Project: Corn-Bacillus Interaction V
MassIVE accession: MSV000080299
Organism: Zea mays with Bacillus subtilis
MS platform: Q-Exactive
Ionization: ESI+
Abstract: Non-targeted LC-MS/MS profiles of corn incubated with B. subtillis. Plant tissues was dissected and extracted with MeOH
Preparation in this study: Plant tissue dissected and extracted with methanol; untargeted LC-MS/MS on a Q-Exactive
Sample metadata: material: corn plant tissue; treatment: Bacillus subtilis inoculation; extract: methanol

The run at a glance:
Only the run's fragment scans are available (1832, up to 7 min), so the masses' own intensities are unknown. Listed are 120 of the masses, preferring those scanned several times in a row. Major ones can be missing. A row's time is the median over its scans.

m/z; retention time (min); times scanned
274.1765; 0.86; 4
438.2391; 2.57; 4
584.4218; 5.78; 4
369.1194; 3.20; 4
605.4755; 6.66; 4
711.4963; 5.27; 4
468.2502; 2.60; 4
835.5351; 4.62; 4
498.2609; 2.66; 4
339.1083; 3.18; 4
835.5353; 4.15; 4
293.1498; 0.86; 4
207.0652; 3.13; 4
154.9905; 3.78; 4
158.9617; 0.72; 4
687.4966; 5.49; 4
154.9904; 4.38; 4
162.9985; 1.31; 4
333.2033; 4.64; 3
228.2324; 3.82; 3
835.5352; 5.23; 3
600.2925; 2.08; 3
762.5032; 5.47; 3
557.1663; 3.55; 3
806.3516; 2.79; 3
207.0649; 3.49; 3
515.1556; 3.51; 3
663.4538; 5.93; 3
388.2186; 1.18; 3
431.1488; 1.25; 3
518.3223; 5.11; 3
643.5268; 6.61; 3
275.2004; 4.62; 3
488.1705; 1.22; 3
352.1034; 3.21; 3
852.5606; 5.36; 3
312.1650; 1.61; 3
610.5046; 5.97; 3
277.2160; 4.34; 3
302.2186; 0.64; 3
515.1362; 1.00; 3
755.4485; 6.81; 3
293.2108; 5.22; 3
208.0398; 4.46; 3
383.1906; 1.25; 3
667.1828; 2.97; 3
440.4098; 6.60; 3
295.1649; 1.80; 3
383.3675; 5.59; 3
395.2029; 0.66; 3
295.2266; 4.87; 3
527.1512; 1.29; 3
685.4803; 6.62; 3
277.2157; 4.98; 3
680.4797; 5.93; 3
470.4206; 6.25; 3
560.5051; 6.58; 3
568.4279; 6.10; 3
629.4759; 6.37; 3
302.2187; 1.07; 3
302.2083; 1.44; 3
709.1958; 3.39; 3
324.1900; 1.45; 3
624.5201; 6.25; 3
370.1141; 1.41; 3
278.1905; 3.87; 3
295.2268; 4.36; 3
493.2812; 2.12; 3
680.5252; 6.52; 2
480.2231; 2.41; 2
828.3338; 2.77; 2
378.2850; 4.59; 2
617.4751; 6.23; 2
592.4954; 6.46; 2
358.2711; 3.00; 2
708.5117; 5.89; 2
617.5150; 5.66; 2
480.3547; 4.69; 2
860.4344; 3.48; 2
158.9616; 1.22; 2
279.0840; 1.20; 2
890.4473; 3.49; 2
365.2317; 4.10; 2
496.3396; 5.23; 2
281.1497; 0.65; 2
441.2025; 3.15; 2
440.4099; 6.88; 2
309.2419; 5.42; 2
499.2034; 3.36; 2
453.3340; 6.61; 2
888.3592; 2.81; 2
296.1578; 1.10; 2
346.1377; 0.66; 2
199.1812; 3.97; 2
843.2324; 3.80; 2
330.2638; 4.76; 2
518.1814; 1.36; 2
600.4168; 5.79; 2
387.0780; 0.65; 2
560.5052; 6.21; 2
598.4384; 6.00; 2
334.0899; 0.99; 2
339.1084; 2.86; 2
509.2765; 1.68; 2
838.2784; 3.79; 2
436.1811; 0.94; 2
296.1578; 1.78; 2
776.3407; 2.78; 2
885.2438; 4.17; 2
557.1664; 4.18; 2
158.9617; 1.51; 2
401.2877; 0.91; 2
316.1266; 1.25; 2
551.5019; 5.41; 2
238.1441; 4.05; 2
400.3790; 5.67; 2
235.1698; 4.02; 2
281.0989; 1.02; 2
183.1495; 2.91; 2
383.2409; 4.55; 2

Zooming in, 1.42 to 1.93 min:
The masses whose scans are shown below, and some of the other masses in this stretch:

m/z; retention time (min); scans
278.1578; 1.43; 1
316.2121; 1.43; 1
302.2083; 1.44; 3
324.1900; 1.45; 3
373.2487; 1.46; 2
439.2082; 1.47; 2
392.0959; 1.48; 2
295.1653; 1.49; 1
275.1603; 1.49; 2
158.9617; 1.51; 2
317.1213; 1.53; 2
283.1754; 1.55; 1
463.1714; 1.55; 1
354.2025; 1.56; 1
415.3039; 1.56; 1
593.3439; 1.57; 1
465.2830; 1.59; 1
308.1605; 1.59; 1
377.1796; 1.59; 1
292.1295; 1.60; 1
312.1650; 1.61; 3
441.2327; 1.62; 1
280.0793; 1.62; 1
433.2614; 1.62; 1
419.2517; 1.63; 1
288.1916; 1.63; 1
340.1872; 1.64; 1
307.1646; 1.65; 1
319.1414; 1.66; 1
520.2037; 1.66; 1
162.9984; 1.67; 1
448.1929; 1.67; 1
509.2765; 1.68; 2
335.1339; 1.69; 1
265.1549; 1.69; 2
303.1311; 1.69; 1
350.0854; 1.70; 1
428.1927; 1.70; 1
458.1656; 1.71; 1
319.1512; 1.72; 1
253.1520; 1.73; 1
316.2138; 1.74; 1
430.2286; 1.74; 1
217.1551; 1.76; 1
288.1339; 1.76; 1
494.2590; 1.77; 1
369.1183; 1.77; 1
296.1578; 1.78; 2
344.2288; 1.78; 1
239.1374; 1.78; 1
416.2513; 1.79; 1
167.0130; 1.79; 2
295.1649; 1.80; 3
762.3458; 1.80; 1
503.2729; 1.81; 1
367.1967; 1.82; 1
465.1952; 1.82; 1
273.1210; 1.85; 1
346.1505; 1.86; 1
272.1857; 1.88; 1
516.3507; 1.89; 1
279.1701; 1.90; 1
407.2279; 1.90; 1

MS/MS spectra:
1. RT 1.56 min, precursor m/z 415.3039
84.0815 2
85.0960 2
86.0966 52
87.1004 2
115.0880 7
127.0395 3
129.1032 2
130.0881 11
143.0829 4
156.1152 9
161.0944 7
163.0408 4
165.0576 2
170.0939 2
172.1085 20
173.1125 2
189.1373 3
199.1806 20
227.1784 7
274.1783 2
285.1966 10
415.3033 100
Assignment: Likely formula C19H38N6O4 ([M+H]+, ion C19H39N6O4+). Class: Polypeptides.
Peak assignments: 84.0815: C5H10N+; 86.0966: C5H12N+; 127.0395: C6H7O3+; 161.0944: C9H11N3+•; 172.1085: C7H14N3O2+; 199.1806: C11H23N2O+; 274.1783: C12H24N3O4+; 415.3033: C19H39N6O4+ precursor

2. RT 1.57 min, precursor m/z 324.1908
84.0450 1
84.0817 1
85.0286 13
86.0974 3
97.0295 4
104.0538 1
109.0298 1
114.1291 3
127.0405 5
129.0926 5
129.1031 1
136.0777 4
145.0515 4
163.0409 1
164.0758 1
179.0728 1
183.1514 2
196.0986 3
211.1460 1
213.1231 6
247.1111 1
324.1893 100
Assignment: By mass alone: 129.1031 C6H13N2O+, 97.0295 C5H5O2+, 86.0974 C5H12N+, 85.0286 C4H5O2+, 84.0817 C5H10N+, 84.0450 C4H6NO+. Possible markers: 86.0974 (leucine or isoleucine immonium).

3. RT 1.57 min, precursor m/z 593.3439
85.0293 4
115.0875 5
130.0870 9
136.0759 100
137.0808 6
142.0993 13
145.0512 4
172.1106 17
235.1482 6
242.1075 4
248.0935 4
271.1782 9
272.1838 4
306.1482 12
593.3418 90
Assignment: By mass alone: 130.0870 C6H12NO2+, 115.0875 C5H11N2O+.

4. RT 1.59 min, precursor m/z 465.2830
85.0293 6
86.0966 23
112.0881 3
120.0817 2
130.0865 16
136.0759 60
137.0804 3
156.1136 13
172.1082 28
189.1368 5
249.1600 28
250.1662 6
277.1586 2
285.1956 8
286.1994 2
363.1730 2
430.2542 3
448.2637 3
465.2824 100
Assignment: By mass alone: 86.0966 C5H12N+, 85.0293 C4H5O2+. Possible markers: 86.0966 (leucine or isoleucine immonium).

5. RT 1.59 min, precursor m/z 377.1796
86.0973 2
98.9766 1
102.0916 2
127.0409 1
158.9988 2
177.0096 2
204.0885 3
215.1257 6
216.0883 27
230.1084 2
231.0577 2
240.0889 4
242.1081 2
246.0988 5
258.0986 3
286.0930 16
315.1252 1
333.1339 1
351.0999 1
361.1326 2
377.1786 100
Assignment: Ion formula probably C15H30NaO9+. This scan alone may not settle the call.

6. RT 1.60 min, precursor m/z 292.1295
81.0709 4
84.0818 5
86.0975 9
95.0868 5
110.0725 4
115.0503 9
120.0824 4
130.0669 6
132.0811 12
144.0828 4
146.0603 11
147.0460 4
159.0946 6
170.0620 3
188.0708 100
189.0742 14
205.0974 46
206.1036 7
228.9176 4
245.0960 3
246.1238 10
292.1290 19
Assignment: [M+H]+ of C14H17N3O4; probably NC(CO)C(=O)NC(Cc1c[nH]c2ccccc12)C(=O)O or a near isomer. Class: Carboxylic acids and derivatives.
Peak assignments: 81.0709: C6H9+; 84.0818: C5H10N+; 86.0975: C5H12N+; 115.0503: C4H7N2O2+; 132.0811: C9H10N+; 146.0603: C9H8NO+; 188.0708: C11H10NO2+; 205.0974: C11H13N2O2+ loss of C3H5NO2; 246.1238: C13H16N3O2+ loss of CH2O2; 292.1290: C14H18N3O4+ precursor

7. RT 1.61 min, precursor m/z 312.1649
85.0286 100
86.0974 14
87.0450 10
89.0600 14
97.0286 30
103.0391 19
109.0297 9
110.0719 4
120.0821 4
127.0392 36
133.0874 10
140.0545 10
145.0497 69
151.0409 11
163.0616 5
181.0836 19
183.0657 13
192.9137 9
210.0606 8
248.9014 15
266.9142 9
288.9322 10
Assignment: Likely formula C12H22O8 ([M+NH4]+, ion C12H26NO8+). Another ion of the same compound would help confirm this.
Peak assignments: 85.0286: C4H5O2+; 87.0450: C4H7O2+; 89.0600: C4H9O2+; 97.0286: C5H5O2+; 103.0391: C4H7O3+; 127.0392: C6H7O3+; 145.0497: C6H9O4+; 183.0657: C9H11O4+; 210.0606: C6H12NO7+

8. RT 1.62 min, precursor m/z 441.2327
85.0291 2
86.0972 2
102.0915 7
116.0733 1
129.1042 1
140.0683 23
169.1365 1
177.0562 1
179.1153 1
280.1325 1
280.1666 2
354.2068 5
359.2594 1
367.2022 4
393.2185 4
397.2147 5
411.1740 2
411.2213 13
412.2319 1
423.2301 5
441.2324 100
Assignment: Ion formula probably C18H34N4NaO7+. Another ion of the same compound would help confirm this.
Peak assignments: 85.0291: C4H5O2+; 86.0972: C5H12N+; 102.0915: C5H12NO+; 140.0683: C5H11NNaO2+; 179.1153: C8H16N2NaO+; 411.2213: C17H32N4NaO6+ loss of CH2O; 441.2324: C18H34N4NaO7+ precursor

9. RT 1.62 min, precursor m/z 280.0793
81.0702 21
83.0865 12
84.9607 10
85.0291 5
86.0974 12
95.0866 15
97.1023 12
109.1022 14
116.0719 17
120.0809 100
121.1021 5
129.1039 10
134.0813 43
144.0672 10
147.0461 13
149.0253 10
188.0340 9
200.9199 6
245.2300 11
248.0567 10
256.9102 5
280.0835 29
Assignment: Ion formula probably C11H15NNaO6+. This scan alone may not settle the call.
Peak assignments: 81.0702: C6H9+; 83.0865: C6H11+; 85.0291: C4H5O2+; 86.0974: C5H12N+; 95.0866: C7H11+; 97.1023: C7H13+; 109.1022: C8H13+; 120.0809: C8H10N+; 121.1021: C9H13+; 134.0813: C5H12NO3+; 188.0340: C10H6NO3+

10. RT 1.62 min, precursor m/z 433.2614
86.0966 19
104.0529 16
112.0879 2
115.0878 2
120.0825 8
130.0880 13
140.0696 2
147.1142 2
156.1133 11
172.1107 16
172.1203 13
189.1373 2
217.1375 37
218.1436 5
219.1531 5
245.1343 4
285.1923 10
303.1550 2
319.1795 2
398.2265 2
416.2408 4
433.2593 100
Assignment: By mass alone: 115.0878 C5H11N2O+, 86.0966 C5H12N+. Possible markers: 86.0966 (leucine or isoleucine immonium).

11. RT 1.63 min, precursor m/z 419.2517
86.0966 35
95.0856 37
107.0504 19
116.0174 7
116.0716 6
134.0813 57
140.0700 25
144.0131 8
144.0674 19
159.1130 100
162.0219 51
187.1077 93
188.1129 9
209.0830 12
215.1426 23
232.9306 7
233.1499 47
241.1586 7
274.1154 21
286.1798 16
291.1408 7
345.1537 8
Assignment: Ion formula probably C18H35N4O7+.
Peak assignments: 86.0966: C5H12N+; 95.0856: C7H11+; 116.0716: C5H10NO2+; 134.0813: C5H12NO3+; 140.0700: C7H10NO2+; 144.0674: C9H8N2+•; 159.1130: C7H15N2O2+; 187.1077: C8H15N2O3+; 209.0830: C12H9N4+; 215.1426: C15H19O+; 233.1499: C10H21N2O4+; 274.1154: C11H18N2O6+•; 286.1798: C16H22N4O+•

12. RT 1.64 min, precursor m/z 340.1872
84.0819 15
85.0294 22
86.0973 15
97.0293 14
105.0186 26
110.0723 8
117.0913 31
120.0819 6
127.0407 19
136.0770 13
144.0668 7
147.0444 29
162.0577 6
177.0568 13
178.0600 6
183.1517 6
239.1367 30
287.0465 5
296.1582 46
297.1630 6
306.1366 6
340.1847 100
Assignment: By mass alone: 120.0819 C8H10N+, 105.0186 C3H5O4+, 97.0293 C5H5O2+, 86.0973 C5H12N+, 85.0294 C4H5O2+, 84.0819 C5H10N+. Possible markers: 86.0973 (leucine or isoleucine immonium), 84.0819 (lysine or pipecolate immonium).

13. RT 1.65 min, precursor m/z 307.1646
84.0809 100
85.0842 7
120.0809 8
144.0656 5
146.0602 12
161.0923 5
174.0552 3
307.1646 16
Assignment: Ranked ion formulas (unconfirmed): C16H23N2O4+, score 0.72. If right, neutral C16H22N2O4, [M+H]+. Assuming C16H23N2O4+: peaks explained: 161.0923 C6H13N2O3+, 146.0602 C9H8NO+, 144.0656 C6H10NO3+, 120.0809 C8H10N+, 84.0809 C5H10N+.

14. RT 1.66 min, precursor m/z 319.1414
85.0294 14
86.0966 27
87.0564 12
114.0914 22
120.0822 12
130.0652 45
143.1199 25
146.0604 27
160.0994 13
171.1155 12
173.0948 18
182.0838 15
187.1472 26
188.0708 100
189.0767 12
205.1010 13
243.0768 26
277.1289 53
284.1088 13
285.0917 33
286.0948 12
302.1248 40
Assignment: Reads as metal adduct ion.

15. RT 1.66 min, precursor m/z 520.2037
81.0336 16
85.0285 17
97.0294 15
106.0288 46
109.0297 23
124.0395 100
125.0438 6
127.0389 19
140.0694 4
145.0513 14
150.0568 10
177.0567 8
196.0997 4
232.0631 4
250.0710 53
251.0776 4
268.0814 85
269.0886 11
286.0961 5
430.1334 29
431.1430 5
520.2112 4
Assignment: By mass alone: 97.0294 C5H5O2+, 85.0285 C4H5O2+.

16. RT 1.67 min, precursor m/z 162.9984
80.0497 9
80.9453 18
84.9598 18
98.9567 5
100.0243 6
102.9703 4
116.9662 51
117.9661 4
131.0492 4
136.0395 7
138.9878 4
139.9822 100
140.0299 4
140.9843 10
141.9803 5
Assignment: Reads as inorganic or metal-containing ion.

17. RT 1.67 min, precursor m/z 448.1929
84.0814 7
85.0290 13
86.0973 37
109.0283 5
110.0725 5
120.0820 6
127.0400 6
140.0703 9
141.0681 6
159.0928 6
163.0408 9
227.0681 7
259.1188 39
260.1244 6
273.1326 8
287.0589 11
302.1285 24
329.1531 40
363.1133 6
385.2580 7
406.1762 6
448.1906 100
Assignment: By mass alone: 127.0400 C6H7O3+, 120.0820 C8H10N+, 86.0973 C5H12N+, 85.0290 C4H5O2+, 84.0814 C5H10N+. Possible markers: 120.0820 (phenylalanine immonium), 86.0973 (leucine or isoleucine immonium), 84.0814 (lysine or pipecolate immonium).

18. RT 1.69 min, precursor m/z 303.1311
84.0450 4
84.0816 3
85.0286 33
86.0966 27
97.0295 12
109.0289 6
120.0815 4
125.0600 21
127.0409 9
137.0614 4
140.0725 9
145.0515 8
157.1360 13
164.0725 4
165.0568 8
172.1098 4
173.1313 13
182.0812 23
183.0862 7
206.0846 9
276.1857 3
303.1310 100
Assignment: By mass alone: 120.0815 C8H10N+, 97.0295 C5H5O2+, 86.0966 C5H12N+, 85.0286 C4H5O2+, 84.0816 C5H10N+, 84.0450 C4H6NO+. Possible markers: 86.0966 (leucine or isoleucine immonium).

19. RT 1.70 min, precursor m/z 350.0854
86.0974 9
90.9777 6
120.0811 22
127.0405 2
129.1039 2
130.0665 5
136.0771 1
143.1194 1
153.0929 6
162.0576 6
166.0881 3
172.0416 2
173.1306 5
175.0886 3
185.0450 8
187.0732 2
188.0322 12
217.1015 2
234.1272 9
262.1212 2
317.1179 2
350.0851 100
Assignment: Likely formula C14H17NO8 ([M+Na]+, ion C14H17NNaO8+). This scan alone may not settle the call.
Peak assignments: 86.0974: C5H12N+; 120.0811: C8H10N+; 185.0450: C8H9O5+; 187.0732: C10H12NaO2+; 188.0322: C8H7NNaO3+; 350.0851: C14H17NNaO8+ precursor
Structure candidates for C14H17NO8 [M+Na]+, most likely first: 0.31 HBOA + O-Hex, O=C1Nc2ccccc2OC1OC1OC(CO)C(O)C(O)C1O; 0.05 O=C1Oc2ccccc2NC1OC1OC(CO)C(O)C(O)C1O; 0.64 other

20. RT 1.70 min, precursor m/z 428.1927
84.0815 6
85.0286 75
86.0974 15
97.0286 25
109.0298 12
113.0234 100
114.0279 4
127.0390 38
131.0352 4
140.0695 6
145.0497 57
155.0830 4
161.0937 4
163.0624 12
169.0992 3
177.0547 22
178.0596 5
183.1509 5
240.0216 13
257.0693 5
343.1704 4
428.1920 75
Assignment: By mass alone: 113.0234 C5H5O3+, 86.0974 C5H12N+, 85.0286 C4H5O2+, 84.0815 C5H10N+. Possible markers: 86.0974 (leucine or isoleucine immonium).

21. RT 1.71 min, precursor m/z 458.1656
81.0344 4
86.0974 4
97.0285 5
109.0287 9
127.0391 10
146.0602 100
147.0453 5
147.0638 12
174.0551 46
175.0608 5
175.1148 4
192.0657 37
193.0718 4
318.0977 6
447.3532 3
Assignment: Ion formula probably C20H28NO11+.
Peak assignments: 86.0974: C5H12N+; 97.0285: C5H5O2+; 109.0287: C6H5O2+; 127.0391: C6H7O3+; 146.0602: C9H8NO+; 147.0453: C9H7O2+; 174.0551: C10H8NO2+; 192.0657: C10H10NO3+

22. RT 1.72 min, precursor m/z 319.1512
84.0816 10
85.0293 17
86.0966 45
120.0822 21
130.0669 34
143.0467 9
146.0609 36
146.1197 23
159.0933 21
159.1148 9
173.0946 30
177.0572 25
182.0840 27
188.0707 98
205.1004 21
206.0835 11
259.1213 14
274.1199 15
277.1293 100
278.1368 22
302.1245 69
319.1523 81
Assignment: Ion formula probably C14H19N6O3+. This scan alone may not settle the call.
Peak assignments: 84.0816: C5H10N+; 85.0293: C4H5O2+; 86.0966: C5H12N+; 146.0609: C9H8NO+; 173.0946: C10H11N3+•; 182.0840: C12H10N2+•; 188.0707: C11H10NO2+; 277.1293: C13H17N4O3+ loss of CH2N2; 278.1368: C13H18N4O3+•; 302.1245: C14H16N5O3+ loss of NH3; 319.1523: C14H19N6O3+ precursor

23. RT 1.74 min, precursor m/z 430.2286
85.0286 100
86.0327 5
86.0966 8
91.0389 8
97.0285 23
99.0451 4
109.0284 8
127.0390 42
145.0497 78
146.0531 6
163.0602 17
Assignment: Likely formula C17H32O11 ([M+NH4]+, ion C17H36NO11+). Class: Fatty Acyls.
Peak assignments: 85.0286: C4H5O2+; 91.0389: C3H7O3+; 97.0285: C5H5O2+; 99.0451: C5H7O2+; 109.0284: C6H5O2+; 127.0390: C6H7O3+; 145.0497: C6H9O4+; 163.0602: C6H11O5+
Structure candidates for C17H32O11 [M+NH4]+, most likely first: 0.07 CCCCCOC1OC(CO)C(OC2OC(CO)C(O)C(O)C2O)C(O)C1O; 0.04 CCCC(C)OC1OC(COC2OC(CO)C(O)C(O)C2O)C(O)C(O)C1O; 0.03 Isopentyl gentiobioside, CC(C)CCOC1OC(COC2OC(CO)C(O)C(O)C2O)C(O)C(O)C1O; 0.86 other

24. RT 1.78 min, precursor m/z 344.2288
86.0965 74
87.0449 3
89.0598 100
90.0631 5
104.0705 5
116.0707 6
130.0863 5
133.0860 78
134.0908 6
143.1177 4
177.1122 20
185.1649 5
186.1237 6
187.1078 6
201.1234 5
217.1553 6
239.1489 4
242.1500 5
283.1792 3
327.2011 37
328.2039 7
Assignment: Ion formula C14H34NO8+; adduct and structure open. Class: Organooxygen compounds.
Peak assignments: 89.0598: C4H9O2+; 133.0860: C6H13O3+; 177.1122: C8H17O4+; 327.2011: C14H31O8+ loss of NH3

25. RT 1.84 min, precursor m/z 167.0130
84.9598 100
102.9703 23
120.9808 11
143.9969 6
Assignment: Reads as inorganic or metal-containing ion.

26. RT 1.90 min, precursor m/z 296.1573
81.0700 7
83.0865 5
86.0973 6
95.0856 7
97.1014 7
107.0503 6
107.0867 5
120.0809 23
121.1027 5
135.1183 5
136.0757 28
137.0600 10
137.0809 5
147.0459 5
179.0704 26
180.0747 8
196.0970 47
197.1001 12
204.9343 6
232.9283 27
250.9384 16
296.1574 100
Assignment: Likely formula C12H23N3O4 ([M+Na]+, ion C12H23N3NaO4+). Another ion of the same compound would help confirm this.
Peak assignments: 81.0700: C6H9+; 83.0865: C6H11+; 86.0973: C5H12N+; 95.0856: C7H11+; 97.1014: C7H13+; 107.0503: C7H7O+; 107.0867: C8H11+; 120.0809: C8H10N+; 136.0757: C8H10NO+; 137.0600: C8H9O2+; 179.0704: C10H11O3+; 196.0970: C10H14NO3+; 296.1574: C12H23N3NaO4+ precursor

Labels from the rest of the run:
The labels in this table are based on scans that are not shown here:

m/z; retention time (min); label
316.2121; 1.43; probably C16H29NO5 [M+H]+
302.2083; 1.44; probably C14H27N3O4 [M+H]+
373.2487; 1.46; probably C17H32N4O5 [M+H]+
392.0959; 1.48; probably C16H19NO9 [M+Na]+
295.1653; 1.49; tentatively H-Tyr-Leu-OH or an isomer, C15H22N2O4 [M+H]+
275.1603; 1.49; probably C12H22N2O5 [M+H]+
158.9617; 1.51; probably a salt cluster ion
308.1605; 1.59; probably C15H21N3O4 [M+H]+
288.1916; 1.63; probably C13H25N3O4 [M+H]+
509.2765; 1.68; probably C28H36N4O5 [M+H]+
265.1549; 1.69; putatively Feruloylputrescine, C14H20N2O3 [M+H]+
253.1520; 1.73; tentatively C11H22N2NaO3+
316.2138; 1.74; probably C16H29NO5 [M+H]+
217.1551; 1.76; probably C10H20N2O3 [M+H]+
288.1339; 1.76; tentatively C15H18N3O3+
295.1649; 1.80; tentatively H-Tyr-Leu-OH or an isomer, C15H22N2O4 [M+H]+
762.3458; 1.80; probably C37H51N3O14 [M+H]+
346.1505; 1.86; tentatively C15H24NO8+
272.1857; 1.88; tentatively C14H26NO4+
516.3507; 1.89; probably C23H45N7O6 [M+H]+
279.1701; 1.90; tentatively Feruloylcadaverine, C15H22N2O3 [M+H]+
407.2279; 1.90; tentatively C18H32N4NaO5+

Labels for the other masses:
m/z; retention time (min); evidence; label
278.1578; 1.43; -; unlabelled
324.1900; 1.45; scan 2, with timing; probably [M+Na]+ of the molecule that gives 302.2083 (C14H27N3O4)
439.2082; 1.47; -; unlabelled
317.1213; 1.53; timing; probably [M+Na]+ of the molecule that gives 312.1650 (C12H22O8)
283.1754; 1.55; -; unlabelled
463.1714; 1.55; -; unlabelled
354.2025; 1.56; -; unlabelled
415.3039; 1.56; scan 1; probably C19H38N6O4 [M+H]+
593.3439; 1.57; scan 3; unlabelled
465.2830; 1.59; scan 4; unlabelled
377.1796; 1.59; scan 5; tentatively C15H30NaO9+
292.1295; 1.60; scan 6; likely NC(CO)C(=O)NC(Cc1c[nH]c2ccccc12)C(=O)O or an isomer, C14H17N3O4 [M+H]+
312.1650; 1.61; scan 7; probably C12H22O8 [M+NH4]+
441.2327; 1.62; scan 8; tentatively C18H34N4NaO7+
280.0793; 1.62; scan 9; tentatively C11H15NNaO6+
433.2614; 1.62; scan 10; unlabelled
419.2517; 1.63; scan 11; tentatively C18H35N4O7+
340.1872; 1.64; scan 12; unlabelled
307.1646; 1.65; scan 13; unlabelled
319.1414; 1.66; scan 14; probably a metal adduct ion
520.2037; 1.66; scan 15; unlabelled
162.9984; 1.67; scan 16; probably an inorganic or metal-containing ion
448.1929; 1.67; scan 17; unlabelled
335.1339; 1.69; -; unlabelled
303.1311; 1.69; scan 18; unlabelled
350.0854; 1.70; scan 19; probably C14H17NO8 [M+Na]+
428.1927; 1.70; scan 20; unlabelled
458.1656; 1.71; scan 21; tentatively C20H28NO11+
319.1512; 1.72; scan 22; tentatively C14H19N6O3+
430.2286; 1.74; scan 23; probably C17H32O11 [M+NH4]+
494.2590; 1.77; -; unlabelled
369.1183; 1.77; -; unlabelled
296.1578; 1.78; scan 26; probably C12H23N3O4 [M+Na]+
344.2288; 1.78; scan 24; C14H34NO8+
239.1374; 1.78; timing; probably [M+Na]+ of the molecule that gives 217.1551 (C10H20N2O3)
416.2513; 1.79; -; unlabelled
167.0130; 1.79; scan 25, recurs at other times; probably an inorganic or metal-containing ion (perhaps background, or a peak's tail)
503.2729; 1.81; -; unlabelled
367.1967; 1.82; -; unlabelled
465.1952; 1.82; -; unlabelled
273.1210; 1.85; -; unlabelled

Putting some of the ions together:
- At 1.44 min, 2 masses probably come from one molecule, C14H27N3O4: 302.2083 [M+H]+ and 324.1900 [M+Na]+.
- At 1.61 min, 2 masses probably come from one molecule, C12H22O8: 312.1650 [M+NH4]+ and 317.1213 [M+Na]+.
- At 1.76 min, 2 masses probably come from one molecule, C10H20N2O3: 217.1551 [M+H]+ and 239.1374 [M+Na]+.